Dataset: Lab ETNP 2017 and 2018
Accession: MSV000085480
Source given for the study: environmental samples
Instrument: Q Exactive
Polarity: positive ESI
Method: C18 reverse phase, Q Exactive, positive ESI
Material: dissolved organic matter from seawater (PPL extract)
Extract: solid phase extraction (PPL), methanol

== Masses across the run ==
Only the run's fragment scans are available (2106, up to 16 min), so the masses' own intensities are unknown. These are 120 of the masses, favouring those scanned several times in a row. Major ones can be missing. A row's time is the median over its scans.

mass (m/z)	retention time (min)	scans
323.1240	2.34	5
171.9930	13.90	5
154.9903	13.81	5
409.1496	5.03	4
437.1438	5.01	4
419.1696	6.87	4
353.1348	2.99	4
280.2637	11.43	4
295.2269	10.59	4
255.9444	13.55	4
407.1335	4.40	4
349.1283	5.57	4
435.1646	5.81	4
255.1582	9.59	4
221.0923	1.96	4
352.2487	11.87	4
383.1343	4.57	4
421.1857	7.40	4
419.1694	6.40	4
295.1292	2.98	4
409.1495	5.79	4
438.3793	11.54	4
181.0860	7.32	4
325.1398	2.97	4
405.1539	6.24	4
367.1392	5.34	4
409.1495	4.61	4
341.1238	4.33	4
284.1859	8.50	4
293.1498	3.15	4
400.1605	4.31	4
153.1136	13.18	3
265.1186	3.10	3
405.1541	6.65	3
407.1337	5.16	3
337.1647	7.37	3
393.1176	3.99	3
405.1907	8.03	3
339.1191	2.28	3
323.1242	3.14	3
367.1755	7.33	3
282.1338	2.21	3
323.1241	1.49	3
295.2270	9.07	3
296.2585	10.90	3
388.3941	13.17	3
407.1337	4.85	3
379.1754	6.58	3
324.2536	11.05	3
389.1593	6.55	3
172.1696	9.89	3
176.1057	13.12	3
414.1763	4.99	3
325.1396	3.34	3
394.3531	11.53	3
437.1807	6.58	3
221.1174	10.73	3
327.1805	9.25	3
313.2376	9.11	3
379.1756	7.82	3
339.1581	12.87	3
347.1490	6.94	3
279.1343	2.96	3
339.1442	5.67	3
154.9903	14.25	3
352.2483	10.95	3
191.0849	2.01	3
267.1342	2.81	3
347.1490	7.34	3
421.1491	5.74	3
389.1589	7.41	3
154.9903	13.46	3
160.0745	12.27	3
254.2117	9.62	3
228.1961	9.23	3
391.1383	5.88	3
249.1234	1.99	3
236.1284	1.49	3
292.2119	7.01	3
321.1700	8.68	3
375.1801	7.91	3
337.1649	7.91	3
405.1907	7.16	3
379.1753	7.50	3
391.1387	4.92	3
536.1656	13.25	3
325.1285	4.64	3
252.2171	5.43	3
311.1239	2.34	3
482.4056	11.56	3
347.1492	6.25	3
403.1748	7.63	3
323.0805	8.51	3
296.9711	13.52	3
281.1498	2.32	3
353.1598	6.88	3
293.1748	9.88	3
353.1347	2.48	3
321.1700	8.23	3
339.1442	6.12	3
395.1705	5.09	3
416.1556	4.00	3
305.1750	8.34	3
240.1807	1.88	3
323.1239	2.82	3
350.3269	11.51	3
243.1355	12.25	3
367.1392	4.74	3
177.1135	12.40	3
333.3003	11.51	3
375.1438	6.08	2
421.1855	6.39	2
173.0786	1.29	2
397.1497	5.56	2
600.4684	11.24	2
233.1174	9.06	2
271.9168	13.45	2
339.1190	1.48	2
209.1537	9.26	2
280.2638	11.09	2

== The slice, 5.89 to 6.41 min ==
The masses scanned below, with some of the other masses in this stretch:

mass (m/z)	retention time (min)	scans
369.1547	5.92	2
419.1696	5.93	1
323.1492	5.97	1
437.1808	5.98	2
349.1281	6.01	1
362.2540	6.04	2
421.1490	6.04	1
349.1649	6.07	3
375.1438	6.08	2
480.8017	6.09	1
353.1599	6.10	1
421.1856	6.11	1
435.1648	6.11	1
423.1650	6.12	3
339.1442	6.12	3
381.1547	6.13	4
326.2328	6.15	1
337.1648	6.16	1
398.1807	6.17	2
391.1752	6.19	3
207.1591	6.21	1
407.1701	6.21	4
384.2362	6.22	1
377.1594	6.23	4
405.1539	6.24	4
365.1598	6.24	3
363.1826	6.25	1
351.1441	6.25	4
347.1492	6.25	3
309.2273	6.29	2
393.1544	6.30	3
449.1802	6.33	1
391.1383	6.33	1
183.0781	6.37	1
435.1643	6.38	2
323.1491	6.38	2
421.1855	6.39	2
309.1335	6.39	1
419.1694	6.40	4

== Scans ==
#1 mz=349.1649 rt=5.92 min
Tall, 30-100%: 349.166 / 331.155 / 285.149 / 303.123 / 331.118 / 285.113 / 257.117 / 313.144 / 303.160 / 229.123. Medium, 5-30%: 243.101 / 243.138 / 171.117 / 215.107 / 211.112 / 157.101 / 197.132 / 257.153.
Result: Ion C19H25O6+, likely [M+H]+ of C19H24O6; structure open.
Assigned peaks:
  349.166 precursor
  331.155 C19H23O5+ (loss of H2O)
  313.144 C19H21O4+ (loss of 2 H2O)
  303.160 C18H23O4+ (loss of CH2O2)
  303.123 C17H19O5+ (loss of C2H6O)
  285.149 C18H21O3+ (loss of CH2O2 + H2O)
  285.113 C17H17O4+
  257.117 C16H17O3+ (loss of C3H8O3)
  243.138 C16H19O2+ (loss of C3H6O4)
  243.101 C15H15O3+ (loss of C4H10O3)
  229.123 C15H17O2+ (loss of C4H8O4)
  215.107 C14H15O2+ (loss of C5H10O4)
  211.112 C15H15O+ (loss of C4H10O5)
  197.132 C15H17+ (loss of C4H8O6)
  171.117 C13H15+ (loss of C6H10O6)
  157.101 C12H13+ (loss of C7H12O6)

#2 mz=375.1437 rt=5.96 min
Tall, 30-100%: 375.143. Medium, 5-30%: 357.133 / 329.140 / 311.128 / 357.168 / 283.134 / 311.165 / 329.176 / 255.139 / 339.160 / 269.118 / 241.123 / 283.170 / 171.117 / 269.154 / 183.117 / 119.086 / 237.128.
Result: Ion formula C20H23O7+; adduct and structure open. Possibly formed in the source.
Assigned peaks:
  375.143 precursor
  357.133 C20H21O6+ (loss of H2O)
  329.140 C19H21O5+ (loss of CH2O2)
  311.128 C19H19O4+ (loss of CH2O2 + H2O)
  269.154 C18H21O2+ (loss of C2H2O5)
  269.118 C17H17O3+ (loss of C3H6O4)
  255.139 C17H19O2+ (loss of C3H4O5)
  241.123 C16H17O2+ (loss of C4H6O5)
  237.128 C17H17O+ (loss of C3H6O6)
  183.117 C14H15+ (loss of C6H8O7)
  171.117 C13H15+
  119.086 C9H11+

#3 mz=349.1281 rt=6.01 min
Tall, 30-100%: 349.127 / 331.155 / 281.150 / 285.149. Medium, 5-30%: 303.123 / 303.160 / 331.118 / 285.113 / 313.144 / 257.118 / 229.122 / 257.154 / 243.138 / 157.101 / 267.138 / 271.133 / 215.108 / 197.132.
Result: Ion C18H21O7+, likely [M+H]+ of C18H20O7; structure open.
Assigned peaks:
  349.127 precursor
  331.118 C18H19O6+ (loss of H2O)
  303.123 C17H19O5+ (loss of CH2O2)
  285.113 C17H17O4+ (loss of CH2O2 + H2O)
  271.133 C17H19O3+ (loss of CH2O4)
  257.118 C16H17O3+ (loss of C2H4O4)
  243.138 C16H19O2+ (loss of C2H2O5)
  229.122 C15H17O2+ (loss of C3H4O5)
  215.108 C14H15O2+ (loss of C4H6O5)
  197.132 C15H17+ (loss of C3H4O7)
  157.101 C12H13+ (loss of C6H8O7)

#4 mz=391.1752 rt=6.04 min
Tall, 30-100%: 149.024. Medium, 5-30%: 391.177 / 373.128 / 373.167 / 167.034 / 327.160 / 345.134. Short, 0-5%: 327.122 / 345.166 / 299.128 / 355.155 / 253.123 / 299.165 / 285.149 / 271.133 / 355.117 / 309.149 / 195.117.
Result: Ion formula C21H27O7+; adduct and structure open.
Assigned peaks:
  391.177 precursor
  355.155 C21H23O5+ (loss of 2 H2O)
  345.134 C19H21O6+ (loss of C2H6O)
  327.160 C20H23O4+ (loss of CH2O2 + H2O)
  327.122 C19H19O5+
  299.128 C18H19O4+ (loss of C3H8O3)
  167.034 C8H7O4+
  149.024 C8H5O3+

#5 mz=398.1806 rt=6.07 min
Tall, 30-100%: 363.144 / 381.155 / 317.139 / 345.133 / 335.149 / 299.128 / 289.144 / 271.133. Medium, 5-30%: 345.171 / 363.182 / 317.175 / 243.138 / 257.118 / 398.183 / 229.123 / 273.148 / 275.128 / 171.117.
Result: Ion C19H28NO8+, likely [M+NH4]+ of C19H24O8; structure open.
Assigned peaks:
  398.183 precursor
  381.155 C19H25O8+ (loss of NH3)
  363.144 C19H23O7+ (loss of H2O + NH3)
  345.133 C19H21O6+ (loss of 2 H2O + NH3)
  335.149 C18H23O6+ (loss of CH5NO2)
  317.139 C18H21O5+
  299.128 C18H19O4+
  289.144 C17H21O4+ (loss of C2H7NO4)
  275.128 C16H19O4+ (loss of C3H9NO4)
  273.148 C17H21O3+ (loss of C2H7NO5)
  271.133 C17H19O3+
  257.118 C16H17O3+
  243.138 C16H19O2+ (loss of C3H9NO6)
  229.123 C15H17O2+ (loss of C4H11NO6)
  171.117 C13H15+

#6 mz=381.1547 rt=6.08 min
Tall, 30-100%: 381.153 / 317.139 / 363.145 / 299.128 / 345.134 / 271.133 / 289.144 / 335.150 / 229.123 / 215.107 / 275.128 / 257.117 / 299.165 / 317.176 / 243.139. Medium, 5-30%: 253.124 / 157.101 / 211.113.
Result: Ion formula C19H25O8+; adduct and structure open.
Assigned peaks:
  381.153 precursor
  363.145 C19H23O7+ (loss of H2O)
  345.134 C19H21O6+ (loss of 2 H2O)
  335.150 C18H23O6+ (loss of CH2O2)
  317.139 C18H21O5+ (loss of CH2O2 + H2O)
  299.128 C18H19O4+
  289.144 C17H21O4+ (loss of C2H4O4)
  275.128 C16H19O4+ (loss of C3H6O4)
  271.133 C17H19O3+ (loss of C2H6O5)
  257.117 C16H17O3+ (loss of C3H8O5)
  243.139 C16H19O2+ (loss of C3H6O6)
  229.123 C15H17O2+ (loss of C4H8O6)
  215.107 C14H15O2+ (loss of C5H10O6)
  211.113 C15H15O+ (loss of C4H10O7)
  157.101 C12H13+

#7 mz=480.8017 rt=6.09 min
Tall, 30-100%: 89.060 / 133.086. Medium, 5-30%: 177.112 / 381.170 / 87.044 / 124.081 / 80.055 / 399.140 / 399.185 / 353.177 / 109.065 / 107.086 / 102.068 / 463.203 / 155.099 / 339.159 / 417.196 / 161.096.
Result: By mass alone: 133.086 C6H13O3+, 109.065 C7H9O+, 107.086 C8H11+, 89.060 C4H9O2+, 87.044 C4H7O2+.

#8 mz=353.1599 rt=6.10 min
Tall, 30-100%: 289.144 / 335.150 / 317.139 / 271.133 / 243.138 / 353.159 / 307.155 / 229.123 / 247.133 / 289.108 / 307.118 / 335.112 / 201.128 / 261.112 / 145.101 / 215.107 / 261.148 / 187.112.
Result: Ion C18H25O7+, likely [M+H]+ of C18H24O7; structure open.
Assigned peaks:
  353.159 precursor
  335.150 C18H23O6+ (loss of H2O)
  317.139 C18H21O5+ (loss of 2 H2O)
  307.155 C17H23O5+ (loss of CH2O2)
  307.118 C16H19O6+ (loss of C2H6O)
  289.144 C17H21O4+ (loss of CH2O2 + H2O)
  289.108 C16H17O5+
  271.133 C17H19O3+
  261.148 C16H21O3+ (loss of C2H4O4)
  261.112 C15H17O4+ (loss of C3H8O3)
  247.133 C15H19O3+ (loss of C3H6O4)
  243.138 C16H19O2+ (loss of C2H6O5)
  229.123 C15H17O2+ (loss of C3H8O5)
  215.107 C14H15O2+ (loss of C4H10O5)
  201.128 C14H17O+ (loss of C4H8O6)
  187.112 C13H15O+ (loss of C5H10O6)
  145.101 C11H13+

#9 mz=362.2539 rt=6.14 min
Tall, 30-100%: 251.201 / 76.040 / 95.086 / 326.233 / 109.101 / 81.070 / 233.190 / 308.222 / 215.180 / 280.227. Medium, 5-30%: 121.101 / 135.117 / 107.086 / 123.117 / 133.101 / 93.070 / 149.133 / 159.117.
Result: Ion C18H36NO6+, likely [M+H]+ of C18H35NO6; structure open. Likely class: Carboxylic acids and derivatives.
Candidates for C18H35NO6 [M+H]+, with the chance of each:
  16% O=C(O)CNC(=O)CCCCCCCC(O)C(O)CCCCCCO (in silico)
  84% other
Assigned peaks:
  326.233 C18H32NO4+ (loss of 2 H2O)
  308.222 C18H30NO3+ (loss of 3 H2O)
  280.227 C17H30NO2+
  251.201 C16H27O2+
  233.190 C16H25O+
  215.180 C16H23+
  159.117 C12H15+
  149.133 C11H17+
  135.117 C10H15+
  133.101 C10H13+
  123.117 C9H15+
  121.101 C9H13+
  109.101 C8H13+
  107.086 C8H11+
  95.086 C7H11+
  93.070 C7H9+
  81.070 C6H9+
  76.040 C2H6NO2+

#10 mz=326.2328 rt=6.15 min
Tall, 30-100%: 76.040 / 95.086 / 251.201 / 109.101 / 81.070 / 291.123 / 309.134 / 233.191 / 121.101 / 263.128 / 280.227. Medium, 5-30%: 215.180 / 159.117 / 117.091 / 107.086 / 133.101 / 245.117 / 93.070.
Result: Ion formula C18H32NO4+; adduct and structure open. Likely class: Carboxylic acids and derivatives.
Assigned peaks:
  280.227 C17H30NO2+ (loss of CH2O2)
  251.201 C16H27O2+ (loss of C2H5NO2)
  233.191 C16H25O+ (loss of C2H7NO3)
  215.180 C16H23+
  159.117 C12H15+
  133.101 C10H13+ (loss of C8H19NO4)
  121.101 C9H13+
  117.091 C6H13O2+
  109.101 C8H13+
  107.086 C8H11+
  95.086 C7H11+
  93.070 C7H9+
  81.070 C6H9+
  76.040 C2H6NO2+

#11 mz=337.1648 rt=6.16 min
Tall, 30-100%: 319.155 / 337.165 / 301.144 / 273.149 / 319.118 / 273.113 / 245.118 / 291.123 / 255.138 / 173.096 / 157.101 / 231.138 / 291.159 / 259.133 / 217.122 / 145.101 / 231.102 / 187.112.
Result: Ion C18H25O6+, likely [M+H]+ of C18H24O6; structure open.
Assigned peaks:
  337.165 precursor
  319.155 C18H23O5+ (loss of H2O)
  301.144 C18H21O4+ (loss of 2 H2O)
  291.159 C17H23O4+ (loss of CH2O2)
  291.123 C16H19O5+ (loss of C2H6O)
  273.149 C17H21O3+ (loss of CH2O2 + H2O)
  273.113 C16H17O4+
  259.133 C16H19O3+ (loss of C2H6O3)
  255.138 C17H19O2+
  245.118 C15H17O3+ (loss of C3H8O3)
  231.138 C15H19O2+ (loss of C3H6O4)
  231.102 C14H15O3+ (loss of C4H10O3)
  217.122 C14H17O2+ (loss of C4H8O4)
  187.112 C13H15O+ (loss of C5H10O5)
  173.096 C12H13O+ (loss of C6H12O5)
  157.101 C12H13+ (loss of C6H12O6)
  145.101 C11H13+ (loss of C7H12O6)

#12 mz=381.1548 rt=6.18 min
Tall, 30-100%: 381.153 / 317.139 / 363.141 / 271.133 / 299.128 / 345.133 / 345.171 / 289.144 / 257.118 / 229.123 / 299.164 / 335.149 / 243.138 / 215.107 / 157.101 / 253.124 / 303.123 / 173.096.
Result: Ion C19H25O8+, likely [M+H]+ of C19H24O8; structure open.
Assigned peaks:
  381.153 precursor
  345.133 C19H21O6+ (loss of 2 H2O)
  335.149 C18H23O6+ (loss of CH2O2)
  317.139 C18H21O5+ (loss of CH2O2 + H2O)
  303.123 C17H19O5+ (loss of C2H6O3)
  299.128 C18H19O4+
  289.144 C17H21O4+ (loss of C2H4O4)
  271.133 C17H19O3+ (loss of C2H6O5)
  257.118 C16H17O3+ (loss of C3H8O5)
  243.138 C16H19O2+ (loss of C3H6O6)
  229.123 C15H17O2+ (loss of C4H8O6)
  215.107 C14H15O2+ (loss of C5H10O6)
  173.096 C12H13O+
  157.101 C12H13+

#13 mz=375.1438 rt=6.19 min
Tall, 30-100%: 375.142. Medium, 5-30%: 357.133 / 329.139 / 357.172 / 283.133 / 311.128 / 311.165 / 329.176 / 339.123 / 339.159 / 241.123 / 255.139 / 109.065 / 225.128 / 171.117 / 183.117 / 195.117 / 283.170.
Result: Ion formula C20H23O7+; adduct and structure open. Possibly formed in the source.
Assigned peaks:
  375.142 precursor
  357.133 C20H21O6+ (loss of H2O)
  339.123 C20H19O5+ (loss of 2 H2O)
  329.139 C19H21O5+ (loss of CH2O2)
  311.128 C19H19O4+ (loss of CH2O2 + H2O)
  283.133 C18H19O3+ (loss of C2H4O4)
  255.139 C17H19O2+ (loss of C3H4O5)
  241.123 C16H17O2+ (loss of C4H6O5)
  225.128 C16H17O+ (loss of C4H6O6)
  195.117 C15H15+ (loss of C5H8O7)
  183.117 C14H15+ (loss of C6H8O7)
  171.117 C13H15+
  109.065 C7H9O+

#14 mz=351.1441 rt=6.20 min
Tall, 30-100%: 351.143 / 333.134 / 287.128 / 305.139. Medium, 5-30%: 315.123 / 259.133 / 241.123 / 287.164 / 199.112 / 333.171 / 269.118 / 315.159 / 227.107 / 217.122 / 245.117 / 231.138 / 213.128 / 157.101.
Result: Ion C18H23O7+, likely [M+H]+ of C18H22O7; structure open.
Assigned peaks:
  351.143 precursor
  333.134 C18H21O6+ (loss of H2O)
  315.123 C18H19O5+ (loss of 2 H2O)
  305.139 C17H21O5+ (loss of CH2O2)
  287.128 C17H19O4+ (loss of CH2O2 + H2O)
  269.118 C17H17O3+
  259.133 C16H19O3+ (loss of C2H4O4)
  245.117 C15H17O3+ (loss of C3H6O4)
  241.123 C16H17O2+ (loss of C2H6O5)
  231.138 C15H19O2+ (loss of C3H4O5)
  227.107 C15H15O2+ (loss of C3H8O5)
  217.122 C14H17O2+ (loss of C4H6O5)
  213.128 C15H17O+ (loss of C3H6O6)
  199.112 C14H15O+ (loss of C4H8O6)
  157.101 C12H13+ (loss of C6H10O7)

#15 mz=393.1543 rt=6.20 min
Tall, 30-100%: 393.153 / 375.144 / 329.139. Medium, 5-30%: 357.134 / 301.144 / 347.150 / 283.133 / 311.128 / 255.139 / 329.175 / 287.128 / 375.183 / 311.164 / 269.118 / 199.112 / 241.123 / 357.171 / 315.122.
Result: Ion formula C20H25O8+; adduct and structure open.
Assigned peaks:
  393.153 precursor
  375.144 C20H23O7+ (loss of H2O)
  357.134 C20H21O6+ (loss of 2 H2O)
  347.150 C19H23O6+ (loss of CH2O2)
  329.139 C19H21O5+ (loss of CH2O2 + H2O)
  315.122 C18H19O5+ (loss of C2H6O3)
  311.128 C19H19O4+
  301.144 C18H21O4+ (loss of C2H4O4)
  287.128 C17H19O4+ (loss of C3H6O4)
  283.133 C18H19O3+ (loss of C2H6O5)
  269.118 C17H17O3+ (loss of C3H8O5)
  255.139 C17H19O2+ (loss of C3H6O6)
  241.123 C16H17O2+ (loss of C4H8O6)
  199.112 C14H15O+ (loss of C6H10O7)

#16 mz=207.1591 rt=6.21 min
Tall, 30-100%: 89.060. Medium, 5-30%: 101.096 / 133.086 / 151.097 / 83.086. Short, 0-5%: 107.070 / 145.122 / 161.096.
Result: Best structure, with high confidence: Triethylene glycol monobutyl ether, CCCCOCCOCCOCCO (C10H22O4, [M+H]+). Likely class: Organooxygen compounds.
Candidates for C10H22O4 [M+H]+, with the chance of each:
  98% Triethylene glycol monobutyl ether, CCCCOCCOCCOCCO
  2% other
Assigned peaks:
  151.097 C6H15O4+ (*OCCOCCOCCO)
  133.086 C6H13O3+ (*CCOCCOCCO)
  107.070 C4H11O3+ (*OCCOCCO)
  101.096 C6H13O+ (*CCOCCCC)
  89.060 C4H9O2+ (*CCOCCO)
  83.086 C6H11+

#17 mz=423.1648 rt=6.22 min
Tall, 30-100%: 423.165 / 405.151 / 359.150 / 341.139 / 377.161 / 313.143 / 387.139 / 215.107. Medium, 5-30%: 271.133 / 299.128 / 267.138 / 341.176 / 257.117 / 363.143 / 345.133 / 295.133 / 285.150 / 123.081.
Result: Ion C21H27O9+, likely [M+H]+ of C21H26O9; structure open.
Assigned peaks:
  423.165 precursor
  377.161 C20H25O7+ (loss of CH2O2)
  363.143 C19H23O7+ (loss of C2H4O2)
  359.150 C20H23O6+ (loss of CH2O2 + H2O)
  345.133 C19H21O6+ (loss of C2H6O3)
  341.139 C20H21O5+
  313.143 C19H21O4+ (loss of C2H6O5)
  299.128 C18H19O4+ (loss of C3H8O5)
  295.133 C19H19O3+
  285.150 C18H21O3+ (loss of C3H6O6)
  271.133 C17H19O3+ (loss of C4H8O6)
  267.138 C18H19O2+ (loss of C3H8O7)
  257.117 C16H17O3+ (loss of C5H10O6)
  215.107 C14H15O2+
  123.081 C8H11O+

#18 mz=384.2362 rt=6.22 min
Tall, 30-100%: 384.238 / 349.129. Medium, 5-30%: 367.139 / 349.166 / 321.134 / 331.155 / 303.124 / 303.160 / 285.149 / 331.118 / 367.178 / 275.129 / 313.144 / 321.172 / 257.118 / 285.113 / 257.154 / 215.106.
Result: Ion formula C18H35NNaO6+; adduct and structure open. This ion alone may not settle the call. Much of the strong signal is not assigned to this ion.

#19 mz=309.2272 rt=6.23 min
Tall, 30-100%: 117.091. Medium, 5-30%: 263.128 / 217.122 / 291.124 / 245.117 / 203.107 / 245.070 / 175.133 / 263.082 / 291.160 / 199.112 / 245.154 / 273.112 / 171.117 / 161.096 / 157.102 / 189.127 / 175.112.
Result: Ion C15H33O6+, likely [M+H]+ of C15H32O6; structure open.

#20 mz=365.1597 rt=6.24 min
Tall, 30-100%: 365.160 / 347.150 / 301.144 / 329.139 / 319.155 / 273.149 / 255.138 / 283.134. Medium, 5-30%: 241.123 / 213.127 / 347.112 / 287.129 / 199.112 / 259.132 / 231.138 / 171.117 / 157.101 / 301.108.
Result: Ion C19H25O7+, likely [M+H]+ of C19H24O7; structure open.
Assigned peaks:
  365.160 precursor
  347.150 C19H23O6+ (loss of H2O)
  329.139 C19H21O5+ (loss of 2 H2O)
  319.155 C18H23O5+ (loss of CH2O2)
  301.144 C18H21O4+ (loss of CH2O2 + H2O)
  301.108 C17H17O5+
  287.129 C17H19O4+ (loss of C2H6O3)
  283.134 C18H19O3+
  273.149 C17H21O3+ (loss of C2H4O4)
  259.132 C16H19O3+ (loss of C3H6O4)
  255.138 C17H19O2+ (loss of C2H6O5)
  241.123 C16H17O2+ (loss of C3H8O5)
  231.138 C15H19O2+ (loss of C4H6O5)
  213.127 C15H17O+ (loss of C4H8O6)
  199.112 C14H15O+ (loss of C5H10O6)
  171.117 C13H15+ (loss of C6H10O7)
  157.101 C12H13+

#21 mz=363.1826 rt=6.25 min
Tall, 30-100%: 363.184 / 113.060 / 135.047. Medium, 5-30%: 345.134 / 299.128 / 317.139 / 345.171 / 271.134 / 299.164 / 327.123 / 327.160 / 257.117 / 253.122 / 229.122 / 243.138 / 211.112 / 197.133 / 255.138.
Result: By mass alone: 113.060 C6H9O2+.

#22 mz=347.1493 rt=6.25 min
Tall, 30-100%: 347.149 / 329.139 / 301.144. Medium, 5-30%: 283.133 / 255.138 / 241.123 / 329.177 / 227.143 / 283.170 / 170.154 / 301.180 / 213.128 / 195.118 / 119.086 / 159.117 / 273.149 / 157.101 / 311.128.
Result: Ion formula C19H23O6+; adduct and structure open.
Assigned peaks:
  347.149 precursor
  329.139 C19H21O5+ (loss of H2O)
  311.128 C19H19O4+ (loss of 2 H2O)
  301.144 C18H21O4+ (loss of CH2O2)
  283.133 C18H19O3+ (loss of CH2O2 + H2O)
  273.149 C17H21O3+ (loss of C2H2O3)
  255.138 C17H19O2+ (loss of C2H4O4)
  241.123 C16H17O2+ (loss of C3H6O4)
  227.143 C16H19O+ (loss of C3H4O5)
  213.128 C15H17O+ (loss of C4H6O5)
  195.118 C15H15+ (loss of C4H8O6)
  159.117 C12H15+ (loss of C7H8O6)
  157.101 C12H13+ (loss of C7H10O6)
  119.086 C9H11+

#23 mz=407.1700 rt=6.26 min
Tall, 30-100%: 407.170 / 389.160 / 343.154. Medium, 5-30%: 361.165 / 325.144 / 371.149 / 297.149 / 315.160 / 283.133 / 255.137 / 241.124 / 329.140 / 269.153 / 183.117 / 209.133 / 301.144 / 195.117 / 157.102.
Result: Ion C21H27O8+, likely [M+H]+ of C21H26O8; structure open.
Assigned peaks:
  407.170 precursor
  389.160 C21H25O7+ (loss of H2O)
  371.149 C21H23O6+ (loss of 2 H2O)
  361.165 C20H25O6+ (loss of CH2O2)
  343.154 C20H23O5+ (loss of CH2O2 + H2O)
  325.144 C20H21O4+
  301.144 C18H21O4+ (loss of C3H6O4)
  297.149 C19H21O3+ (loss of C2H6O5)
  283.133 C18H19O3+ (loss of C3H8O5)
  269.153 C18H21O2+ (loss of C3H6O6)
  255.137 C17H19O2+ (loss of C4H8O6)
  209.133 C16H17+ (loss of C5H10O8)
  195.117 C15H15+
  183.117 C14H15+
  157.102 C12H13+

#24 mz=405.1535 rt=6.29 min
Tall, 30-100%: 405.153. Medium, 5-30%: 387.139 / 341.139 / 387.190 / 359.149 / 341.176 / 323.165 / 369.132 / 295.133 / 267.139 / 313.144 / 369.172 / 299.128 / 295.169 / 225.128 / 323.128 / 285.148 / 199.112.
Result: Likely metal adduct ion.

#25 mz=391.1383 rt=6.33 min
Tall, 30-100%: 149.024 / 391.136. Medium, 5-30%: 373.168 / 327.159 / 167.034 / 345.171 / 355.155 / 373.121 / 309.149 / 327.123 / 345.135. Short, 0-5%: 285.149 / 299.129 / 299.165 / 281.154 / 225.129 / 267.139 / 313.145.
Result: Ion formula C20H23O8+; adduct and structure open. Possibly formed in the source.
Assigned peaks:
  391.136 precursor
  345.135 C19H21O6+ (loss of CH2O2)
  327.123 C19H19O5+ (loss of CH2O2 + H2O)
  313.145 C19H21O4+ (loss of CH2O4)
  299.129 C18H19O4+ (loss of C2H4O4)
  285.149 C18H21O3+ (loss of C2H2O5)
  267.139 C18H19O2+ (loss of C2H4O6)
  167.034 C8H7O4+
  149.024 C8H5O3+

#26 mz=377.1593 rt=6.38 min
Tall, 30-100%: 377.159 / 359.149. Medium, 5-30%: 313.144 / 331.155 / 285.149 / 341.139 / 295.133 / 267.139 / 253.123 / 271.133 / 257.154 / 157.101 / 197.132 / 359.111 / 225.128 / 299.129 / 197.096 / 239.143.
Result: Ion formula C20H25O7+; adduct and structure open.
Assigned peaks:
  377.159 precursor
  359.149 C20H23O6+ (loss of H2O)
  341.139 C20H21O5+ (loss of 2 H2O)
  331.155 C19H23O5+ (loss of CH2O2)
  313.144 C19H21O4+ (loss of CH2O2 + H2O)
  299.129 C18H19O4+ (loss of C2H6O3)
  295.133 C19H19O3+
  285.149 C18H21O3+ (loss of C2H4O4)
  271.133 C17H19O3+ (loss of C3H6O4)
  267.139 C18H19O2+ (loss of C2H6O5)
  257.154 C17H21O2+ (loss of C3H4O5)
  253.123 C17H17O2+ (loss of C3H8O5)
  239.143 C17H19O+ (loss of C3H6O6)
  225.128 C16H17O+ (loss of C4H8O6)
  197.132 C15H17+ (loss of C5H8O7)
  197.096 C14H13O+ (loss of C6H12O6)
  157.101 C12H13+

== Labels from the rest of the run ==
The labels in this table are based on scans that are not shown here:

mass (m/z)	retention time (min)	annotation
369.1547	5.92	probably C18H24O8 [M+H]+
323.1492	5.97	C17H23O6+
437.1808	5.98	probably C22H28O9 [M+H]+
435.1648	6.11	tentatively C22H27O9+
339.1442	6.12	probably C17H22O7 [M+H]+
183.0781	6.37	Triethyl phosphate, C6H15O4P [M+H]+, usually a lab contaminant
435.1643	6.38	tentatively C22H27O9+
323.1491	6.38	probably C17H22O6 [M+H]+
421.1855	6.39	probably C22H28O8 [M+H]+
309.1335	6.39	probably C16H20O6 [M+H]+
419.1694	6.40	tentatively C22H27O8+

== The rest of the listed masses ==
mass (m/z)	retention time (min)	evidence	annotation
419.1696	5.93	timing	probably [M+H-H2O]+ of the molecule that gives 437.1808 (C22H28O9)
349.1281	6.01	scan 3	probably C18H20O7 [M+H]+
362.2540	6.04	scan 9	probably C18H35NO6 [M+H]+
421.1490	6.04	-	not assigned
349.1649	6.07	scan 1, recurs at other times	probably C19H24O6 [M+H]+ (perhaps background, or a peak's tail)
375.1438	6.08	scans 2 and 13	probably C20H23O7+
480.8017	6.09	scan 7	not assigned
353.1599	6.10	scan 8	probably C18H24O7 [M+H]+
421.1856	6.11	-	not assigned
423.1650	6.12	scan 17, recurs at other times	probably C21H26O9 [M+H]+ (perhaps background, or a peak's tail)
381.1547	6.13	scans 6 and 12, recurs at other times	probably C19H24O8 [M+H]+ (perhaps background, or a peak's tail)
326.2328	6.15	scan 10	C18H32NO4+
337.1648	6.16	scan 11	probably C18H24O6 [M+H]+
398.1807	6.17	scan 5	probably C19H24O8 [M+NH4]+
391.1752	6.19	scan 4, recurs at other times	C21H27O7+ (perhaps background, or a peak's tail)
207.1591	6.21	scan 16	Triethylene glycol monobutyl ether, C10H22O4 [M+H]+, usually a lab contaminant
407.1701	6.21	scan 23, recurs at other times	probably C21H26O8 [M+H]+ (perhaps background, or a peak's tail)
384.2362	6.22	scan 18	probably C18H35NNaO6+ (the spectrum may be mixed)
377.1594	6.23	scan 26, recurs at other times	C20H25O7+ (perhaps background, or a peak's tail)
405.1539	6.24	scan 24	probably a metal adduct ion
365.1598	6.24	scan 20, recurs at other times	probably C19H24O7 [M+H]+ (perhaps background, or a peak's tail)
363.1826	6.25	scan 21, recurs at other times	not assigned (perhaps background, or a peak's tail)
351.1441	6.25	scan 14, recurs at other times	probably C18H22O7 [M+H]+ (perhaps background, or a peak's tail)
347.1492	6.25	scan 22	C19H23O6+
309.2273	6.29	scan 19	probably C15H32O6 [M+H]+
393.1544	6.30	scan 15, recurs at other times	C20H25O8+ (perhaps background, or a peak's tail)
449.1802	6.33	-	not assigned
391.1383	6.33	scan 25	probably C20H23O8+

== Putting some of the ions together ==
- At 5.98 min, 2 masses probably come from one molecule, C22H28O9: 437.1808 [M+H]+ and 419.1696 [M+H-H2O]+.